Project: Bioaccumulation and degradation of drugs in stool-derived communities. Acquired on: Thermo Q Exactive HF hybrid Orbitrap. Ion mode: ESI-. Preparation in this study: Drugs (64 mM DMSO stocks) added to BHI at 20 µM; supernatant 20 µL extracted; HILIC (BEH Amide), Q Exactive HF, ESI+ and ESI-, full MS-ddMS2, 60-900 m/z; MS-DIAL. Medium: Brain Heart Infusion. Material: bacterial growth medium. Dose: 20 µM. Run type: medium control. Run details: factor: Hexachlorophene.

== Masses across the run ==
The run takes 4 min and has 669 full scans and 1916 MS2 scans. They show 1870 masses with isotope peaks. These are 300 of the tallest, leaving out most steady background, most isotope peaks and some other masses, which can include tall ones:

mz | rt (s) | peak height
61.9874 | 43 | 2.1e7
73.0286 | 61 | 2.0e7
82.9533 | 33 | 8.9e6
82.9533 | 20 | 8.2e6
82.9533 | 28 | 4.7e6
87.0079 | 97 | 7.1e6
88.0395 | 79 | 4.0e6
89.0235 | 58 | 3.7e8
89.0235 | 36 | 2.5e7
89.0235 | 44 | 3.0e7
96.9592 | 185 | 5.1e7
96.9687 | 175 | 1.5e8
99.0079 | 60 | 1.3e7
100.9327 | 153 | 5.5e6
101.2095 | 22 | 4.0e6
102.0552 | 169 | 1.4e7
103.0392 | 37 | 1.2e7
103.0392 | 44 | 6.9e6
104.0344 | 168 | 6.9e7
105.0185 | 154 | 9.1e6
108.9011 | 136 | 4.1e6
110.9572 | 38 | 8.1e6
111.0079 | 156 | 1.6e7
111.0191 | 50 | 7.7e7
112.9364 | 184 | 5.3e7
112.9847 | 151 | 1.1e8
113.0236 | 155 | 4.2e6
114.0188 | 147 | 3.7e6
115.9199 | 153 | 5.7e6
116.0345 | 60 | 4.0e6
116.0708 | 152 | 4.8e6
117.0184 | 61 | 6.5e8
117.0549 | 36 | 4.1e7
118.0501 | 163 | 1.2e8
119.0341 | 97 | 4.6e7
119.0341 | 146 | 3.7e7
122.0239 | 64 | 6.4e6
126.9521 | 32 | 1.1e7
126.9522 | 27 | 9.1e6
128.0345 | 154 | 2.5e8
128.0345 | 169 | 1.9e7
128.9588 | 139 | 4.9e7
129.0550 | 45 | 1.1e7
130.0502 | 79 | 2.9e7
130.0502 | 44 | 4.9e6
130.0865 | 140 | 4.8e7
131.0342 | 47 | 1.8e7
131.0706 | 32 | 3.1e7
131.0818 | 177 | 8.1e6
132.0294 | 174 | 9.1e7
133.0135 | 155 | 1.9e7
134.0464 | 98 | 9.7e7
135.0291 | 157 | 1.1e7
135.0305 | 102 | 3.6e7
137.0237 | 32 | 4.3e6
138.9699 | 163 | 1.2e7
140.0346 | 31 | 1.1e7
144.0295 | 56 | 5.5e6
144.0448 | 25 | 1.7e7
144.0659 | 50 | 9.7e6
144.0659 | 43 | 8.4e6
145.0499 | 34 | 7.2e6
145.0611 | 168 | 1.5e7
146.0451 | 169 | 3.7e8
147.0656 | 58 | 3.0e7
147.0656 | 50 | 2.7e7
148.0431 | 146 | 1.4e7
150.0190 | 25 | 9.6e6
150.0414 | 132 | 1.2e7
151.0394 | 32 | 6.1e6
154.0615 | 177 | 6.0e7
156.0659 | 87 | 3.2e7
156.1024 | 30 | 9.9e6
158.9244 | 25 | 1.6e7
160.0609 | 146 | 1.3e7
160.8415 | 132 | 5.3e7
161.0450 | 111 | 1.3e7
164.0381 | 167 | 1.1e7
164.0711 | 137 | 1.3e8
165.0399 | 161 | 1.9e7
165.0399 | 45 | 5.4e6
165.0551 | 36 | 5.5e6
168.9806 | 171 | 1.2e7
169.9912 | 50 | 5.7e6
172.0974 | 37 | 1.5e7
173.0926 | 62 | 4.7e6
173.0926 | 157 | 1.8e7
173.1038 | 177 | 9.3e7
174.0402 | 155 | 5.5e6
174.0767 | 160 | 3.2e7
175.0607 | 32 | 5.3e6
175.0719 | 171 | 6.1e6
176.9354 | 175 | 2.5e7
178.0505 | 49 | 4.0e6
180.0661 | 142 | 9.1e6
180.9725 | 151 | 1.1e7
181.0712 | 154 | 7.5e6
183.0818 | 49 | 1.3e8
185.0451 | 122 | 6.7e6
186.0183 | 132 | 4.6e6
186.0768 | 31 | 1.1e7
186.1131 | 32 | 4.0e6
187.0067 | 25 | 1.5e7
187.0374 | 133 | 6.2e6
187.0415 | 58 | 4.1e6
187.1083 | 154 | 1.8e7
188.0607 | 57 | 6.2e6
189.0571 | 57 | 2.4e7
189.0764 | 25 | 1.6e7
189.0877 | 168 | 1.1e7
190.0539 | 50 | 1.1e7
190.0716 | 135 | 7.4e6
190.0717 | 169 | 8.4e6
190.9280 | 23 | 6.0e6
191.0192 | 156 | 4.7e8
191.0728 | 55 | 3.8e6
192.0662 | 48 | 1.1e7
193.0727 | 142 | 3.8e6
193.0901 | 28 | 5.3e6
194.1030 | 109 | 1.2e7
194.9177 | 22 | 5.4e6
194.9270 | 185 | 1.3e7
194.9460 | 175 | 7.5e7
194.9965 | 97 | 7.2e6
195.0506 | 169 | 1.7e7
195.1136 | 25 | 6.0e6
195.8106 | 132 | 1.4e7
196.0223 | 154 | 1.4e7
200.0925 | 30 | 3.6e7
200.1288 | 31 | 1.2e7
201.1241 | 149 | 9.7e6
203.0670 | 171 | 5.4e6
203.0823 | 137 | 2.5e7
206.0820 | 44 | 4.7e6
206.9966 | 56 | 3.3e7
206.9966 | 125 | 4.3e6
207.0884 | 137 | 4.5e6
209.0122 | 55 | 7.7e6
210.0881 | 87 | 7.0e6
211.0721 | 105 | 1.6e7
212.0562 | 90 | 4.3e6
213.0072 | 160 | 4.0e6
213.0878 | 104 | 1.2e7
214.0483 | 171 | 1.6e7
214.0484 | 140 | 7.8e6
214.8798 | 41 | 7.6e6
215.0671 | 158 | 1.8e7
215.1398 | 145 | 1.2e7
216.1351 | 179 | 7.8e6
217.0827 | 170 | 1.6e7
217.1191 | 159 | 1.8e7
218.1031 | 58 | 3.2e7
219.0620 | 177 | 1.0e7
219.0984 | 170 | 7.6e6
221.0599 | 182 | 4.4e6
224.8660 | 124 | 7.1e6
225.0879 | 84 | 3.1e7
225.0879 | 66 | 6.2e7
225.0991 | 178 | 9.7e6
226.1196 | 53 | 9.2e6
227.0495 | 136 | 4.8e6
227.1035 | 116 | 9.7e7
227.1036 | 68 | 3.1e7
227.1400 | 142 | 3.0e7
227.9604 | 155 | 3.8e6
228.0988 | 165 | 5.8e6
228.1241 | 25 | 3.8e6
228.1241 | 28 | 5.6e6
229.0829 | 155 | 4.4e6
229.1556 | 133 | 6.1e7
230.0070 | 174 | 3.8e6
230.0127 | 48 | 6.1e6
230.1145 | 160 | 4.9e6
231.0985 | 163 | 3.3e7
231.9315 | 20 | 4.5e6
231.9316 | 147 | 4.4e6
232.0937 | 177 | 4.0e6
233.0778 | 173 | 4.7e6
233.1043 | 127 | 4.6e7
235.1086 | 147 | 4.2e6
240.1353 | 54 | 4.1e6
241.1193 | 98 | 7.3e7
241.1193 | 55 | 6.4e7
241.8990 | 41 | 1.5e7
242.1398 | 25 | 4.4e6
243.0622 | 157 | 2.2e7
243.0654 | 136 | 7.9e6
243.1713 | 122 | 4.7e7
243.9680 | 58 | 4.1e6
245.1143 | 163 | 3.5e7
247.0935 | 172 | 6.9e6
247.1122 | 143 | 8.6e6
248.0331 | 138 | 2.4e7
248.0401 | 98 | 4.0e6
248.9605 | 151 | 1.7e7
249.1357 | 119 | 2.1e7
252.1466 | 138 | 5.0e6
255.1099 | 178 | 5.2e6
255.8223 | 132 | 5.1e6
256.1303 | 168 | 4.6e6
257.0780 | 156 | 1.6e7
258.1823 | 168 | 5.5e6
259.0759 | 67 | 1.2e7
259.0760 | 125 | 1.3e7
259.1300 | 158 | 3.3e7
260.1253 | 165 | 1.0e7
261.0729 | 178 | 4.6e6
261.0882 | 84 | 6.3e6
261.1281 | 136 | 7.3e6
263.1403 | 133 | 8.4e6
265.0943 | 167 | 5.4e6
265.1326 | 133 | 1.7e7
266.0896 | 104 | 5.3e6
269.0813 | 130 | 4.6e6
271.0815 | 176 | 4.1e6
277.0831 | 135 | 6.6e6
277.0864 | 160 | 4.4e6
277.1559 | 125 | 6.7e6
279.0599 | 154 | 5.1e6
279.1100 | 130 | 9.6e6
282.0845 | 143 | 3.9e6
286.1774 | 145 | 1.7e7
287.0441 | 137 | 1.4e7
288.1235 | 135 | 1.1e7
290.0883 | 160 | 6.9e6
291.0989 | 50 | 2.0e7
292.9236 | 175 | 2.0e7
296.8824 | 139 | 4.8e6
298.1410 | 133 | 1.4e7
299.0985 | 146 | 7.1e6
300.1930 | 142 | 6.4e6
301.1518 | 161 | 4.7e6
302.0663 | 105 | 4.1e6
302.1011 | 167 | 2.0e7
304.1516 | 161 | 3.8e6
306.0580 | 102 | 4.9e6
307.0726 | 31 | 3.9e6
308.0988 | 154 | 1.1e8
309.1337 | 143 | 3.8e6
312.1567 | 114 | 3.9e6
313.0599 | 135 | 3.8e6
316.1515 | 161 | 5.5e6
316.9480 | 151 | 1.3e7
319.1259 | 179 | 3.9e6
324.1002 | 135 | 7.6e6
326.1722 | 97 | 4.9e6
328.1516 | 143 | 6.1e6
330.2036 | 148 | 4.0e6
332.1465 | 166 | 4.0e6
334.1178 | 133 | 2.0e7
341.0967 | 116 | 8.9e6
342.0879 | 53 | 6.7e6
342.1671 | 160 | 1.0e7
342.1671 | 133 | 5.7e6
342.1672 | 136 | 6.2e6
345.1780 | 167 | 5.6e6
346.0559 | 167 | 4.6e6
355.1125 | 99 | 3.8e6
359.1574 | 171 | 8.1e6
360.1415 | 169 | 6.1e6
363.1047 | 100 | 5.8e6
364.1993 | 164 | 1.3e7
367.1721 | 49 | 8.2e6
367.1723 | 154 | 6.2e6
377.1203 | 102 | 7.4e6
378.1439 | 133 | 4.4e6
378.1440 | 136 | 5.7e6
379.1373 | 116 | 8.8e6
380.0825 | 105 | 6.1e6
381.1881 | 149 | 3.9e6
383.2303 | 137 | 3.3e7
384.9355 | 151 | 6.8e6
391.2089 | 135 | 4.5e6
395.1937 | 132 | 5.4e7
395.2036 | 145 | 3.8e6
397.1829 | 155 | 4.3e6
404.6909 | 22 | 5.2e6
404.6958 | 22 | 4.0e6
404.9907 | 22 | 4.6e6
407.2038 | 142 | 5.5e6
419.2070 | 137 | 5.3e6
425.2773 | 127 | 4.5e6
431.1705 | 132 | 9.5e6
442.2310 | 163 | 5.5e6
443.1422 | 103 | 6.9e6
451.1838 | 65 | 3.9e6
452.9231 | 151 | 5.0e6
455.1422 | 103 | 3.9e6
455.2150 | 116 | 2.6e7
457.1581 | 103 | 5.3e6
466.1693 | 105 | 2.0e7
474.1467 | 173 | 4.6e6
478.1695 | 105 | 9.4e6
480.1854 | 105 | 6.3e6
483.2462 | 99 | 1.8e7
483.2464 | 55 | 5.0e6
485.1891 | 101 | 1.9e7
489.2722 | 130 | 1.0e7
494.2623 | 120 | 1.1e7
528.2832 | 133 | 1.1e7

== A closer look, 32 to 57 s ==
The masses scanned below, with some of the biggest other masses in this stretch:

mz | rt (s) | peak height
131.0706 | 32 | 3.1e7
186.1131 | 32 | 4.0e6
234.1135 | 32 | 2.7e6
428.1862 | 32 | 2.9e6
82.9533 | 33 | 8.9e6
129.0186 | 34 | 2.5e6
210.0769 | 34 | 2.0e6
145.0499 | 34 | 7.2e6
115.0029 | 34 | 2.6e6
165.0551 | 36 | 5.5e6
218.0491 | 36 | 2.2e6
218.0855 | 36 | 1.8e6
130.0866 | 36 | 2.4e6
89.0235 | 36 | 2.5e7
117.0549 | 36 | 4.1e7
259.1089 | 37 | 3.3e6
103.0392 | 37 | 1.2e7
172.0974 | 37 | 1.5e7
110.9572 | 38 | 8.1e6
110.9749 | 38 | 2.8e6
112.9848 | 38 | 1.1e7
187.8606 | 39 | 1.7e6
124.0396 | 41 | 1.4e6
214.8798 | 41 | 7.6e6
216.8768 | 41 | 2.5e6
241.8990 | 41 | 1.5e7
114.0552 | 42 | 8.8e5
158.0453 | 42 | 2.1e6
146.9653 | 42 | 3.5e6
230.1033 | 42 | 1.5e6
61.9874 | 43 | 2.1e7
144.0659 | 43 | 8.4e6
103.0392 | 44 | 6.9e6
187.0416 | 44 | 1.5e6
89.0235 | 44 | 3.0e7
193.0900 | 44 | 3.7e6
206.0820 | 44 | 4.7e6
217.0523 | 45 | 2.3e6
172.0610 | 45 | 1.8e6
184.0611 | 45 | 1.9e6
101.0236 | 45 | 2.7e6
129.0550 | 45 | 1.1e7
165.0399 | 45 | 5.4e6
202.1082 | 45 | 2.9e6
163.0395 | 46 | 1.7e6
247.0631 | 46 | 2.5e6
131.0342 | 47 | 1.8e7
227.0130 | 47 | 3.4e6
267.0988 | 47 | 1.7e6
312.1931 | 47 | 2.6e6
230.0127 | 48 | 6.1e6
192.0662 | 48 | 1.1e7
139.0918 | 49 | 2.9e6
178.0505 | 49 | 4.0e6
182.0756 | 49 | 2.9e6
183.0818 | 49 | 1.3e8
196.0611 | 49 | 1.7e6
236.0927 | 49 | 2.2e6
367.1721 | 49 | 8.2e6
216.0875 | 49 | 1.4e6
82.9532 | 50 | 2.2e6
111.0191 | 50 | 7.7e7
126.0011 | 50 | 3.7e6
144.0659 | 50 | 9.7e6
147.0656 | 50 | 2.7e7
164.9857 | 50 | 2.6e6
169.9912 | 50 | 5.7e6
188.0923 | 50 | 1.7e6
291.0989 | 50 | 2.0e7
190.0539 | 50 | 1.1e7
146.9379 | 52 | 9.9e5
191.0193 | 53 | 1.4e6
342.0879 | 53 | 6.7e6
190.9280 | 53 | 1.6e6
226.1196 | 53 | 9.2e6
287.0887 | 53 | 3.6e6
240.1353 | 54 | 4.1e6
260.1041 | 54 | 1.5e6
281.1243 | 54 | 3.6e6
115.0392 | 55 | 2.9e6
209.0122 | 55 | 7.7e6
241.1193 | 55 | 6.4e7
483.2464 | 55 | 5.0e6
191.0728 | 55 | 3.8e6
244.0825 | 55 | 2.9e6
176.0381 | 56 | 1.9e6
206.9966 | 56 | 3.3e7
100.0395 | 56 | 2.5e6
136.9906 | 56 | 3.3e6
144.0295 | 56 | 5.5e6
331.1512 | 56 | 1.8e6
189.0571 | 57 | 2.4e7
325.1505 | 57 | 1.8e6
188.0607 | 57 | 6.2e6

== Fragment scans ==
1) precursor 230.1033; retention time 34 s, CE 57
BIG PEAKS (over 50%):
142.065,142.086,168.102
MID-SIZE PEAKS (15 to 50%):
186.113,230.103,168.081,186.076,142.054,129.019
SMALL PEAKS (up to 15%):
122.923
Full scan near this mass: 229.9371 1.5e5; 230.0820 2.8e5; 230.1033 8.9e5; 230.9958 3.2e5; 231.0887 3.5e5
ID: Likely formula C10H17NO5 ([M-H]-, ion C10H16NO5-). Estimated probability 0.73. Likely class: Carboxylic acids and derivatives.
Fragment ions: 129.019 = C5H5O4-; 142.086 = C7H12NO2- (C3H4O3 lost); 168.102 = C9H14NO2- (CH2O3 lost); 186.076 = C8H12NO4- (C2H4O lost); 186.113 = C9H16NO3- (CO2 lost); 230.103 = precursor

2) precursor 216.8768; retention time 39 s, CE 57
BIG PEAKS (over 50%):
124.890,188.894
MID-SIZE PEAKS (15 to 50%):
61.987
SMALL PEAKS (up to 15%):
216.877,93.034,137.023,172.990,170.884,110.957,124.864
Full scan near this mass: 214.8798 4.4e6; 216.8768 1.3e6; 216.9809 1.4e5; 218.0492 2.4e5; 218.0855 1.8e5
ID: Reads as inorganic or metal-containing ion. Estimated probability 0.80.

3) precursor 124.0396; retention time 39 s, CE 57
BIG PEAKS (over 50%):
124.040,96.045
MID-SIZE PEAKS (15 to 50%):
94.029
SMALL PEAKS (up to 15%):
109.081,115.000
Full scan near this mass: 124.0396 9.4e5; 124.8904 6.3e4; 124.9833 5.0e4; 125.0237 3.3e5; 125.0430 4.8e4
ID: Ion formula probably C6H6NO2-. Possibly formed in the source. Estimated probability 0.83.
Fragment ions: 94.029 = C5H4NO- (CH2O lost); 96.045 = C5H6NO- (CO lost); 124.040 = precursor

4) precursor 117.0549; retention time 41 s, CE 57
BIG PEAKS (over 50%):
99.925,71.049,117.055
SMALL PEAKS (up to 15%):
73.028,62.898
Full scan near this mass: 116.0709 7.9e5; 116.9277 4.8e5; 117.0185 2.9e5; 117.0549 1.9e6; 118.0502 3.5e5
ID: Ion formula C5H9O3-; adduct and structure open.

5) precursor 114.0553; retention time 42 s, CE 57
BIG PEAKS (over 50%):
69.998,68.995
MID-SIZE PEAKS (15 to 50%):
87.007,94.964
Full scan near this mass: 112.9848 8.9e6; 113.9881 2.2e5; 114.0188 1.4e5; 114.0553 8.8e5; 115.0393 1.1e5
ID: Ion formula probably C5H8NO2-. A better scan would help confirm this. Much of the strong signal is not assigned to this ion.

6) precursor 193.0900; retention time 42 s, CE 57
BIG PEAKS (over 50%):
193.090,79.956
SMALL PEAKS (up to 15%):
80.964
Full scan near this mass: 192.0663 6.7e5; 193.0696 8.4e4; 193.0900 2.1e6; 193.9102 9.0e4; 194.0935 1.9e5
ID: [M-H]- of C8H18O3S; best candidate, uncertain: octane-1-sulfonic acid, CCCCCCCCS(=O)(=O)O. Estimated probability 0.69.
Possible structures for C8H18O3S [M-H]- (probability): octane-1-sulfonic acid, CCCCCCCCS(=O)(=O)O (69%); something else (31%)
Fragment ions: 80.964 = HO3S-; 193.090 = precursor

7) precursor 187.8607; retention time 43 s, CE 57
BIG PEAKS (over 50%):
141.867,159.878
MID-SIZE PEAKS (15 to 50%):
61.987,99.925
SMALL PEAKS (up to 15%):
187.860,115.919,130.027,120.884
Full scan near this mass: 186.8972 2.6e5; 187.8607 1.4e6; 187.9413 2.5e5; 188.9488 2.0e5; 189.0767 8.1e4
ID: Reads as inorganic or metal-containing ion. Estimated probability 0.80.

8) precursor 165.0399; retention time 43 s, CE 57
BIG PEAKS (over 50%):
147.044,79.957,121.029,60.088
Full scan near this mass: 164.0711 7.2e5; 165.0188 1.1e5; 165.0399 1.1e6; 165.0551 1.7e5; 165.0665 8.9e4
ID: Ion formula probably C5H9O6-. Much of the strong signal is not assigned to this ion.

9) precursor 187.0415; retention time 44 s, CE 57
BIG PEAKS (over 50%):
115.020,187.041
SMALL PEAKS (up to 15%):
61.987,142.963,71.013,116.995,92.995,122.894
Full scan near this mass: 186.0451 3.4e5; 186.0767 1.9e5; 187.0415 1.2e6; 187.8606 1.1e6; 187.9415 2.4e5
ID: Formula candidates: C8H11O3S-, score 0.17.

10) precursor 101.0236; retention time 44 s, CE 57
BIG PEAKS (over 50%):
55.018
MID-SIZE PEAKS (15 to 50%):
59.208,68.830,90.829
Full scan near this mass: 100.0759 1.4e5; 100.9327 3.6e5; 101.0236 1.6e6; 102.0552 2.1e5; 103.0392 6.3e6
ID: Ion formula probably C4H5O3-. A better scan would help confirm this.

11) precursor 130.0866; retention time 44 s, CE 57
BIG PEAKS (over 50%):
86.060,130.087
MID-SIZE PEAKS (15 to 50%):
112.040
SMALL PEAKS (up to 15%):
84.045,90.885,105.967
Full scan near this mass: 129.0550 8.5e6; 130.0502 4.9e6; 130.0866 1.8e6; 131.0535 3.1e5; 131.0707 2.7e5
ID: Ion formula probably C6H12NO2-. Estimated probability 0.70. The spectrum may be mixed.
Fragment ions: 84.045 = C4H6NO- (C2H6O lost); 86.060 = C4H8NO- (C2H4O lost); 130.087 = precursor

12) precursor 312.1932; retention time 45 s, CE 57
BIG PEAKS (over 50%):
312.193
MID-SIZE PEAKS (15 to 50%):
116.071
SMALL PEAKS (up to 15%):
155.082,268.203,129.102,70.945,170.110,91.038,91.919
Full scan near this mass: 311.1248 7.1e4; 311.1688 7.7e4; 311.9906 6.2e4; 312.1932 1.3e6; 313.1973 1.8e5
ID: Ion formula probably C15H26N3O4-. Estimated probability 0.80. Likely class: Carboxylic acids and derivatives.
Possible structures for C15H27N3O4 [M-H]- (probability): CC(C)C(NC(=O)CCCCCC1NC(=O)NC1C)C(=O)O (in silico) (8%); Pro-Val-Val, CC(C)C(NC(=O)C(NC(=O)C1CCCN1)C(C)C)C(=O)O (6%); Val-Pro-Val, CC(C)C(N)C(=O)N1CCCC1C(=O)NC(C(=O)O)C(C)C (5%); something else (81%)
Fragment ions: 91.038 = C3H7O3-; 116.071 = C5H10NO2-; 129.102 = C6H13N2O-; 155.082 = C7H11N2O2-; 268.203 = C14H26N3O2- (CO2 lost); 312.193 = precursor

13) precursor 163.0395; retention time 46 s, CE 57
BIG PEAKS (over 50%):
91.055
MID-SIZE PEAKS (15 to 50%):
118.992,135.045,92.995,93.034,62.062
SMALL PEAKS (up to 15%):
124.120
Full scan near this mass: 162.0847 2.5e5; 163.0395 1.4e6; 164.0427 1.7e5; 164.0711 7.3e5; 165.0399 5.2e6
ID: Likely formula C9H8O3 ([M-H]-, ion C9H7O3-). Estimated probability 0.76.
Possible structures for C9H8O3 [M-H]- (probability): Phenylpyruvic acid, O=C(O)C(=O)Cc1ccccc1 (13%); 3-ethenyl-4-[(Z)-prop-1-enyl]furan-2,5-dione, C=CC1=C(C=CC)C(=O)OC1=O (3%); something else (84%)
Fragment ions: 91.055 = C7H7- (C2O3 lost); 93.034 = C6H5O- (C3H2O2 lost); 135.045 = C8H7O2- (CO lost)

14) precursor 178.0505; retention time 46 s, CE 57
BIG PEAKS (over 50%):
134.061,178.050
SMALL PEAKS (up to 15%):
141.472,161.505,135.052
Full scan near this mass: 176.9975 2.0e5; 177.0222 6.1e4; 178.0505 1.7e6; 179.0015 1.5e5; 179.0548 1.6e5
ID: Likely formula C9H9NO3 ([M-H]-, ion C9H8NO3-). A better scan would help confirm this. Estimated probability 0.91.
Possible structures for C9H9NO3 [M-H]- (probability): 4-Acetamidobenzoic acid, CC(=O)Nc1ccc(C(=O)O)cc1 (32%); Hippuric acid, O=C(O)CNC(=O)c1ccccc1 (5%); something else (63%)
Fragment ions: 134.061 = C8H8NO- (CO2 lost); 178.050 = precursor

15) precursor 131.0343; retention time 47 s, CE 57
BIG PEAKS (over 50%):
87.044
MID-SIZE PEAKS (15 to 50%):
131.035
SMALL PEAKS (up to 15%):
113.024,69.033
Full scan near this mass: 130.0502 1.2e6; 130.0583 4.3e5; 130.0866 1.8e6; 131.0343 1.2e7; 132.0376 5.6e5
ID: [M-H]- of C5H8O4; best candidate, uncertain: Glutaric acid, O=C(O)CCCC(=O)O. Estimated probability 0.65.
Possible structures for C5H8O4 [M-H]- (probability): Glutaric acid, O=C(O)CCCC(=O)O (65%); Methylsuccinic acid, CC(CC(=O)O)C(=O)O (4%); 2-hydroxy-2-methyl-3-oxobutanoic acid, CC(=O)C(C)(O)C(=O)O (3%); something else (28%)
Fragment ions: 69.033 = C4H5O- (CH2O3 lost); 87.044 = C4H7O2- (CO2 lost); 113.024 = C5H5O3- (H2O lost); 131.035 = precursor

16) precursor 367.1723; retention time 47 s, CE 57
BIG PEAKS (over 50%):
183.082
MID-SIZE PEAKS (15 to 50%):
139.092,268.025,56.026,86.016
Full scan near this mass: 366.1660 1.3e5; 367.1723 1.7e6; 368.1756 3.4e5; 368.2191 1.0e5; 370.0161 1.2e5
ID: The ion at 183.082 would be the monomer if this is a proton-bound dimer.

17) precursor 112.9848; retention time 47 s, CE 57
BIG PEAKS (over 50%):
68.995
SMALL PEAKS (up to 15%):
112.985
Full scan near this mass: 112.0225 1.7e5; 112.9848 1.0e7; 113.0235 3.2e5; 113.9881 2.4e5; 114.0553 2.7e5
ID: Likely Trifluoroacetic acid, O=C(O)C(F)(F)F (C2HF3O2, [M-H]-). Estimated probability 0.78. Likely class: Carboxylic acids and derivatives. A better scan would help confirm this.
Possible structures for C2HF3O2 [M-H]- (probability): Trifluoroacetic acid, O=C(O)C(F)(F)F (78%); something else (22%)
Fragment ions: 68.995 = CF3- (CO2 lost); 112.985 = precursor

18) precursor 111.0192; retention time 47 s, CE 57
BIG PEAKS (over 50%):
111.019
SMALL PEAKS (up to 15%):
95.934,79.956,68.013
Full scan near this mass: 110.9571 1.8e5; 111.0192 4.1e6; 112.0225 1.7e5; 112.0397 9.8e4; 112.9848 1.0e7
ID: Likely formula C4H4N2O2 ([M-H]-, ion C4H3N2O2-).

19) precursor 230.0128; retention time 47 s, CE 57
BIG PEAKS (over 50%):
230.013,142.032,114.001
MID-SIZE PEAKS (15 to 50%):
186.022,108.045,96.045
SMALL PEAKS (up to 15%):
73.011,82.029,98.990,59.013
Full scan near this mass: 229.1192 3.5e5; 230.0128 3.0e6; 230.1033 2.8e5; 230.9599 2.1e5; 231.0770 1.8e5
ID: [M-H]- of C8H9NO5S; best candidate, uncertain: O=C(O)C1CSC2(C(=O)O)CCC(=O)N12. Estimated probability 0.54.
Possible structures for C8H9NO5S [M-H]- (probability): O=C(O)C1CSC2(C(=O)O)CCC(=O)N12 (54%); something else (46%)
Fragment ions: 59.013 = C2H3O2-; 73.011 = C3H5S-; 82.029 = C4H4NO-; 96.045 = C5H6NO-; 98.990 = C4H3OS-; 108.045 = C6H6NO-; 114.001 = C4H4NOS-; 142.032 = C6H8NOS- (C2O4 lost); 186.022 = C7H8NO3S- (CO2 lost); 230.013 = precursor

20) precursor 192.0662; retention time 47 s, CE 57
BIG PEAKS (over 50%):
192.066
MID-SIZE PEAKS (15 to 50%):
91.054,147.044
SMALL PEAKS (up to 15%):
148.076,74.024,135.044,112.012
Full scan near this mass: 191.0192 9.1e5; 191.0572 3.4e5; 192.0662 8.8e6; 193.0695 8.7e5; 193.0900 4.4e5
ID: Likely N-Formyl-phenylalanine, O=CNC(Cc1ccccc1)C(=O)O (C10H11NO3, [M-H]-). Estimated probability 0.79. Likely class: Carboxylic acids and derivatives.
Possible structures for C10H11NO3 [M-H]- (probability): N-Formyl-phenylalanine, O=CNC(Cc1ccccc1)C(=O)O (79%); something else (21%)
Fragment ions: 74.024 = C2H4NO2- glycinate; 91.054 = C7H7- (*Cc1ccccc1); 135.044 = C8H7O2- (C2H3NO lost); 147.044 = C9H7O2- (CH3NO lost); 148.076 = C9H10NO- (CO2 lost); 192.066 = precursor

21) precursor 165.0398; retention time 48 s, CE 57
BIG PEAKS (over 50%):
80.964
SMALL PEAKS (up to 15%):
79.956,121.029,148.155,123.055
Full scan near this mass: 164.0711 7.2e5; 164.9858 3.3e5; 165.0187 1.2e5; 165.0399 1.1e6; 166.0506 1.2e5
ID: Ion formula probably C5H9O6-. A better scan would help confirm this. Much of the strong signal is not assigned to this ion.

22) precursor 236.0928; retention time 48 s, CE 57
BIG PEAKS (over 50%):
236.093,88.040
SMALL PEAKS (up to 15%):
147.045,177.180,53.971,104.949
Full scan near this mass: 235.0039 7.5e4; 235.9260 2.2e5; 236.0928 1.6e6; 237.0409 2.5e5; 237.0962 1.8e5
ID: Likely formula C12H15NO4 ([M-H]-, ion C12H14NO4-). Estimated probability 0.89.
Possible structures for C12H15NO4 [M-H]- (probability): N-lactoyl-phenylalanine, CC(O)C(=O)NC(Cc1ccccc1)C(=O)O (45%); 2-[(2-methoxyacetyl)amino]-3-phenylpropanoic acid, COCC(=O)NC(Cc1ccccc1)C(=O)O (8%); 1-carboxyethylphenylalanine, CC(NC(Cc1ccccc1)C(=O)O)C(=O)O (4%); something else (43%)
Fragment ions: 88.040 = C3H6NO2-; 147.045 = C9H7O2- (C3H7NO2 lost); 236.093 = precursor

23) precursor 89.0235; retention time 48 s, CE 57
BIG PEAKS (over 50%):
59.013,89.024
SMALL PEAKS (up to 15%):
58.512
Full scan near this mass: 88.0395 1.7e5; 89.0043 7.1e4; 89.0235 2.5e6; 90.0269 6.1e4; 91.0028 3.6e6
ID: Ion formula probably C3H5O3-. Possibly formed in the source. Estimated probability 0.63.
Fragment ions: 59.013 = C2H3O2- (CH2O lost); 89.024 = precursor

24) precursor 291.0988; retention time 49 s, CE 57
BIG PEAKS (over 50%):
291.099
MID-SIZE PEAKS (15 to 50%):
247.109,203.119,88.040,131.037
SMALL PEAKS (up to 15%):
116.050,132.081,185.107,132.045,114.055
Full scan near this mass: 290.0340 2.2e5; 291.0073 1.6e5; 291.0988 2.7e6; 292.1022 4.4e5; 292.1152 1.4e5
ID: Ion formula probably C14H15N2O5-. Estimated probability 0.56.
Fragment ions: 88.040 = C3H6NO2-; 114.055 = C5H8NO2-; 116.050 = C8H6N-; 132.045 = C8H6NO-; 132.081 = C9H10N-; 185.107 = C12H13N2-; 203.119 = C12H15N2O- (C2O4 lost); 247.109 = C13H15N2O3- (CO2 lost); 291.099 = precursor

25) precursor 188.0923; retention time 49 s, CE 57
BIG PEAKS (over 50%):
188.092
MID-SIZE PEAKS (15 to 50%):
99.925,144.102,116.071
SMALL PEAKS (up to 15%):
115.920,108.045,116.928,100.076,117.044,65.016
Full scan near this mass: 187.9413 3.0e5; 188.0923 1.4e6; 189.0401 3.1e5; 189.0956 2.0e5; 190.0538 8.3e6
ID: Likely formula C8H15NO4 ([M-H]-, ion C8H14NO4-).

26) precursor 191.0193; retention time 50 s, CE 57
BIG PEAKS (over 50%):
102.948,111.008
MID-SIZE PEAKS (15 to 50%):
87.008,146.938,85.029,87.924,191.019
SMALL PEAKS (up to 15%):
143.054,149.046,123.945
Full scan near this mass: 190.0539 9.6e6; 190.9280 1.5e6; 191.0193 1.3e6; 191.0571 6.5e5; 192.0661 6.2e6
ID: Likely Citric acid, O=C(O)CC(O)(CC(=O)O)C(=O)O (C6H8O7, [M-H]-). Much of the strong signal is not assigned to this ion. The spectrum may be mixed.

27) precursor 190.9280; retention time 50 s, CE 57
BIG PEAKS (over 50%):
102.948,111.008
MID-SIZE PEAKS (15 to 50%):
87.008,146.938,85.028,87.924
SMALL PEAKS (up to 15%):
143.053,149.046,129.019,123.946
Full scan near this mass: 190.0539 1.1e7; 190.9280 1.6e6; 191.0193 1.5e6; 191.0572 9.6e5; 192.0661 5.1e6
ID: Reads as inorganic or metal-containing ion. Estimated probability 0.80. The spectrum may be mixed.

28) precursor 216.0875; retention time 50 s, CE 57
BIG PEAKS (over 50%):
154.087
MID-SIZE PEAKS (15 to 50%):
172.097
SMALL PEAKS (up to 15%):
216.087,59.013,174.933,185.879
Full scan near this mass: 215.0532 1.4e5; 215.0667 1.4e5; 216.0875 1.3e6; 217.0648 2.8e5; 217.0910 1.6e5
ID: Likely formula C9H15NO5 ([M-H]-, ion C9H14NO5-). Estimated probability 0.74.
Possible structures for C9H15NO5 [M-H]- (probability): 2-(7-hydroxyazepan-2-yl)propanedioic acid, O=C(O)C(C(=O)O)C1CCCCC(O)N1 (13%); CJ-15, CC(C)(CO)C(O)C(=O)NC=CC(=O)O (8%); 6-amino-3,3-dimethyl-2-oxoheptanedioic acid, CC(C)(CCC(N)C(=O)O)C(=O)C(=O)O (5%); 5-hydroxyiminononanedioic acid, O=C(O)CCCC(CCCC(=O)O)=NO (3%); something else (71%)
Fragment ions: 59.013 = C2H3O2-; 154.087 = C8H12NO2- (CH2O3 lost); 172.097 = C8H14NO3- (CO2 lost); 216.087 = precursor

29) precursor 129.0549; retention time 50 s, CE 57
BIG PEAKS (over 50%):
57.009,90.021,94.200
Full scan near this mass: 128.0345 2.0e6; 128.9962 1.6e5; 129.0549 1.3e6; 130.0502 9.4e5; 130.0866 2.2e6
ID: Ion formula probably C6H9O3-. A better scan would help confirm this. Much of the strong signal is not assigned to this ion.

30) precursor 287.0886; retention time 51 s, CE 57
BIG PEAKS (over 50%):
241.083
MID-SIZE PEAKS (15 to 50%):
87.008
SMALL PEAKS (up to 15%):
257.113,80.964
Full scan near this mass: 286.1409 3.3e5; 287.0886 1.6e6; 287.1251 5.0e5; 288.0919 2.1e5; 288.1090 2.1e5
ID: Ion formula probably C9H20O8P-. Estimated probability 0.54.
Fragment ions: 87.008 = C3H3O3-; 241.083 = C8H18O6P- (CH2O2 lost)

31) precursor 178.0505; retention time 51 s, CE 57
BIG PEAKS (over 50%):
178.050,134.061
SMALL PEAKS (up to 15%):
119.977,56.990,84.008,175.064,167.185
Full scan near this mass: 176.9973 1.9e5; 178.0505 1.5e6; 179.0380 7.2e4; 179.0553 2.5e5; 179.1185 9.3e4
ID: Likely formula C9H9NO3 ([M-H]-, ion C9H8NO3-). Estimated probability 0.88.
Fragment ions: 84.008 = C3H2NO2- (C6H6O lost); 134.061 = C8H8NO- (CO2 lost); 178.050 = precursor

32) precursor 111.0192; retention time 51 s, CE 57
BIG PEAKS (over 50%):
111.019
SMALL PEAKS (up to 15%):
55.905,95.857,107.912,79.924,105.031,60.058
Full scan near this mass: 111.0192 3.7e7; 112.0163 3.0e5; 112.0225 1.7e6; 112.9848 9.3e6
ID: Reads as inorganic or metal-containing ion. Estimated probability 0.65.

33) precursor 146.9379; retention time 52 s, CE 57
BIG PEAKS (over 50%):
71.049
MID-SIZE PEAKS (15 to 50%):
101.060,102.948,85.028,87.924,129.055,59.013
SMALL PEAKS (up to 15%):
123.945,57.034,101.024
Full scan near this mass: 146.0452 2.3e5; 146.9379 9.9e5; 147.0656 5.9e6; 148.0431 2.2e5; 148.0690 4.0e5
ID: Unassigned. The spectrum may be mixed.

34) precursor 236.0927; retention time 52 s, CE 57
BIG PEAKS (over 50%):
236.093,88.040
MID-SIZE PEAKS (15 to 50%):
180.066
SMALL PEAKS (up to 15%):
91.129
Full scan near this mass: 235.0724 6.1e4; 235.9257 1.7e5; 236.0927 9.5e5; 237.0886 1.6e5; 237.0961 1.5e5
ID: Likely formula C12H15NO4 ([M-H]-, ion C12H14NO4-). Estimated probability 0.81.
Possible structures for C12H15NO4 [M-H]- (probability): 2-[[2-(4-methoxyphenyl)acetyl]amino]propanoic acid, COc1ccc(CC(=O)NC(C)C(=O)O)cc1 (26%); 3-(2-(4-methoxyphenyl)acetamido)propanoic acid, COc1ccc(CC(=O)NCCC(=O)O)cc1 (8%); 1-carboxyethylphenylalanine, CC(NC(Cc1ccccc1)C(=O)O)C(=O)O (5%); N-lactoyl-phenylalanine, CC(O)C(=O)NC(Cc1ccccc1)C(=O)O (4%); 2-[[2-(3-methoxyphenyl)acetyl]amino]propanoic acid, COc1cccc(CC(=O)NC(C)C(=O)O)c1 (3%); something else (54%)
Fragment ions: 88.040 = C3H6NO2-; 180.066 = C9H10NO3- (C3H4O lost); 236.093 = precursor

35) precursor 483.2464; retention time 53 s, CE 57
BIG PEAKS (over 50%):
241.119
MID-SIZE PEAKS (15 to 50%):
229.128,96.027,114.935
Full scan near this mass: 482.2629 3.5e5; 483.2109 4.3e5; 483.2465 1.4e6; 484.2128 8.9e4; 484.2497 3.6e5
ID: Ion formula probably C22H35N4O8-. Another ion of the same compound would help confirm this. Estimated probability 0.80.
Fragment ions: 229.128 = C9H17N4O3-; 241.119 = C11H17N2O4-

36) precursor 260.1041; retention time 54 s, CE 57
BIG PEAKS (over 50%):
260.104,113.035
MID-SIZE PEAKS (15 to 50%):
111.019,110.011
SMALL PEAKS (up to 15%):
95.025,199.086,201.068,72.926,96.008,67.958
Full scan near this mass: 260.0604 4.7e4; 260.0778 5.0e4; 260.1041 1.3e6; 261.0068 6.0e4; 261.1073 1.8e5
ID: Ion formula probably C13H14N3O3-. Estimated probability 0.70.
Fragment ions: 95.025 = C4H3N2O-; 96.008 = C4H2NO2-; 111.019 = C4H3N2O2-; 113.035 = C4H5N2O2-; 199.086 = C12H11N2O- (CH3NO2 lost); 260.104 = precursor

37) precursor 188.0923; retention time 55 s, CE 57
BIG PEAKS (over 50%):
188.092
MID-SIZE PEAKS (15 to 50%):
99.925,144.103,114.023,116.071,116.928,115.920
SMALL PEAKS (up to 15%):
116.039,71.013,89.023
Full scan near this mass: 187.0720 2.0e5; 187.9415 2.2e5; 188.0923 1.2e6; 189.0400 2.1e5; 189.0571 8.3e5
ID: Likely formula C8H15NO4 ([M-H]-, ion C8H14NO4-).

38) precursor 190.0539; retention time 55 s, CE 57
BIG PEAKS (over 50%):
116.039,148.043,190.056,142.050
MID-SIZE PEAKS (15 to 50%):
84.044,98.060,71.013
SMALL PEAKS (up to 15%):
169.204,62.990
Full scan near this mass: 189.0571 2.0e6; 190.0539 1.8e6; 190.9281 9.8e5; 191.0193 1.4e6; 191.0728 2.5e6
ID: Precursor loses C2H2O to 148.043, CH4S to 142.050.

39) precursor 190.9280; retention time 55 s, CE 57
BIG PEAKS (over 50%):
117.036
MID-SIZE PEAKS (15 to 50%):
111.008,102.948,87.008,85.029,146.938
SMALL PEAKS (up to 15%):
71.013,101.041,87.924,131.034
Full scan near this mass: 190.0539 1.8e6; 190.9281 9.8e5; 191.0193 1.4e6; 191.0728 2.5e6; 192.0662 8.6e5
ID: Reads as inorganic or metal-containing ion. A better scan would help confirm this. Estimated probability 0.78. The spectrum may be mixed.

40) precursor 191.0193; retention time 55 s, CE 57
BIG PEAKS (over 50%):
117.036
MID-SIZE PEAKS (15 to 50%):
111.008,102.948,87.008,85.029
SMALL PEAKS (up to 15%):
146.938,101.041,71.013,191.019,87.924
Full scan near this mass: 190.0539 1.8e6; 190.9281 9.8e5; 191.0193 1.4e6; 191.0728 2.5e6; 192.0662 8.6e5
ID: Likely Citric acid, O=C(O)CC(O)(CC(=O)O)C(=O)O (C6H8O7, [M-H]-). The spectrum may be mixed.

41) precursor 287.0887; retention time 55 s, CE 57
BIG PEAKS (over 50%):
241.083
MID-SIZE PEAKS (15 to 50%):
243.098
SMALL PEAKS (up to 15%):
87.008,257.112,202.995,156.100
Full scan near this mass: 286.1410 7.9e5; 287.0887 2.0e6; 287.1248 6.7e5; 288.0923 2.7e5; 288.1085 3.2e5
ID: Ion formula C11H15N2O7-; adduct and structure open. Estimated probability 0.97. Likely class: Pyrimidine nucleosides. A better scan would help confirm this.
Fragment ions: 87.008 = C3H3O3-; 202.995 = C5H3N2O7- (C6H12 lost); 241.083 = C10H13N2O5- (CH2O2 lost); 243.098 = C10H15N2O5- (CO2 lost)

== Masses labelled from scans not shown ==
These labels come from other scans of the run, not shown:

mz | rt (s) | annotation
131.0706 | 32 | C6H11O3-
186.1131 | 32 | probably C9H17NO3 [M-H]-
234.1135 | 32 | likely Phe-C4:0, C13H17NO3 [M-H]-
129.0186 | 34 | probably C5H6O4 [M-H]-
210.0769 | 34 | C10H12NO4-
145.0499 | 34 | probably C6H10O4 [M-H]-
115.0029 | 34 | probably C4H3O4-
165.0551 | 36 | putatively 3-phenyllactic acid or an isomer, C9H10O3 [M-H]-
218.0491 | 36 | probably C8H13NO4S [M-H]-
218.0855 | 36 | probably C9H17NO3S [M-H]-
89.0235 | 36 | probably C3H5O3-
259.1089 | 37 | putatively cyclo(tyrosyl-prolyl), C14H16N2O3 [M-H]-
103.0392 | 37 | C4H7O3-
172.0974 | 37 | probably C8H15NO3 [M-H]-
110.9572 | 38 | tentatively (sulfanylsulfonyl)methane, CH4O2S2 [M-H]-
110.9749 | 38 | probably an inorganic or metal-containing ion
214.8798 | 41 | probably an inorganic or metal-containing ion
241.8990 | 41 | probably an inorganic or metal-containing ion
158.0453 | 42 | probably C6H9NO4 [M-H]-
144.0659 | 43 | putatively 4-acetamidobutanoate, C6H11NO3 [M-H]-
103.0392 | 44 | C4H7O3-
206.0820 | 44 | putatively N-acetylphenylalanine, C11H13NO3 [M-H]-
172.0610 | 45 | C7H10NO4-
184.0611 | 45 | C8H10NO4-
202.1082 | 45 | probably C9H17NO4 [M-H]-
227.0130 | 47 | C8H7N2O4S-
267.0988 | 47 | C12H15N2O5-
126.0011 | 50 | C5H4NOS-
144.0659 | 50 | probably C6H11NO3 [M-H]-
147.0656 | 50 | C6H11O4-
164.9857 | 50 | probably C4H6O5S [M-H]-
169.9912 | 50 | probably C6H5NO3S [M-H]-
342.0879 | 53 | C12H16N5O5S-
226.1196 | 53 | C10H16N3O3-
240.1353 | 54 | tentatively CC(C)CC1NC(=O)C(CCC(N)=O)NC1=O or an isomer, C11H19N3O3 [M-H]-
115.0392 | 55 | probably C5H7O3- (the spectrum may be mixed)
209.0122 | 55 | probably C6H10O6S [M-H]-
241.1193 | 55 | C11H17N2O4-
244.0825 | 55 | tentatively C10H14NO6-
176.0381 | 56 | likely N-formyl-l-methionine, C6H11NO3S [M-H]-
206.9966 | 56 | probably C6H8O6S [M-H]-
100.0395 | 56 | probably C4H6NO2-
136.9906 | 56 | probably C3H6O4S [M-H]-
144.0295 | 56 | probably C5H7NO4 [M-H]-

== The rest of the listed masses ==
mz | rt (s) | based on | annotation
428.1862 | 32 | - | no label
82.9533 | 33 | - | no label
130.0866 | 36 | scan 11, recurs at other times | tentatively C6H12NO2- (the spectrum may be mixed) (perhaps background, or a peak's tail)
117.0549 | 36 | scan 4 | probably C5H9O3-
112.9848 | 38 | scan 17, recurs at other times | likely Trifluoroacetic acid, C2HF3O2 [M-H]-, usually a lab contaminant (perhaps background, or a peak's tail)
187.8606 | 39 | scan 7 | probably an inorganic or metal-containing ion
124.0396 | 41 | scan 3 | tentatively C6H6NO2-
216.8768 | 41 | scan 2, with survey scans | probably an isotope peak of 214.8798
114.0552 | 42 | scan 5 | tentatively C5H8NO2- (the spectrum may be mixed)
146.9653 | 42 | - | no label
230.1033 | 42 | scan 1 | probably C10H17NO5 [M-H]-
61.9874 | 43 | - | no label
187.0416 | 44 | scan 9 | no label
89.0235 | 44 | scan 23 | tentatively C3H5O3-
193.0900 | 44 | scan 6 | tentatively octane-1-sulfonic acid, C8H18O3S [M-H]-, usually a lab contaminant
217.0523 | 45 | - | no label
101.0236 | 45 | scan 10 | tentatively C4H5O3-
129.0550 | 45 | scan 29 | tentatively C6H9O3- (the spectrum may be mixed)
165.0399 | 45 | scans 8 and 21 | tentatively C5H9O6- (the spectrum may be mixed)
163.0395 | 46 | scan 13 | probably C9H8O3 [M-H]-
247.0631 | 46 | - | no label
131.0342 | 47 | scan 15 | tentatively Glutaric acid, C5H8O4 [M-H]-
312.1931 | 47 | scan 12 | tentatively C15H26N3O4-
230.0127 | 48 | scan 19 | tentatively O=C(O)C1CSC2(C(=O)O)CCC(=O)N12, C8H9NO5S [M-H]-
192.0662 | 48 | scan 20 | likely N-Formyl-phenylalanine, C10H11NO3 [M-H]-
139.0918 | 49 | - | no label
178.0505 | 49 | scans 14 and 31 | probably C9H9NO3 [M-H]-
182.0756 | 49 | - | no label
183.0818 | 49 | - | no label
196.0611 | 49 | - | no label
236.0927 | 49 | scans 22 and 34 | probably C12H15NO4 [M-H]-
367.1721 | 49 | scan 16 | no label
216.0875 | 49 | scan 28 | probably C9H15NO5 [M-H]-
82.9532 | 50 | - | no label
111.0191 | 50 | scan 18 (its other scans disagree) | probably C4H4N2O2 [M-H]-
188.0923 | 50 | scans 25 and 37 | probably C8H15NO4 [M-H]-
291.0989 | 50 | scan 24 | tentatively C14H15N2O5-
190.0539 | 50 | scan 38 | no label
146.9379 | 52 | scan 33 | no label
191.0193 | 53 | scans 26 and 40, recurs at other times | likely Citric acid, C6H8O7 [M-H]- (the spectrum may be mixed) (perhaps background, or a peak's tail)
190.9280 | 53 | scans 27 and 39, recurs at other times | probably an inorganic or metal-containing ion (perhaps background, or a peak's tail)
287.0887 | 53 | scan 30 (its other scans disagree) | tentatively C9H20O8P-
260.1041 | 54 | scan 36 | tentatively C13H14N3O3-
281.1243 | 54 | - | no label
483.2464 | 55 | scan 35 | tentatively C22H35N4O8-
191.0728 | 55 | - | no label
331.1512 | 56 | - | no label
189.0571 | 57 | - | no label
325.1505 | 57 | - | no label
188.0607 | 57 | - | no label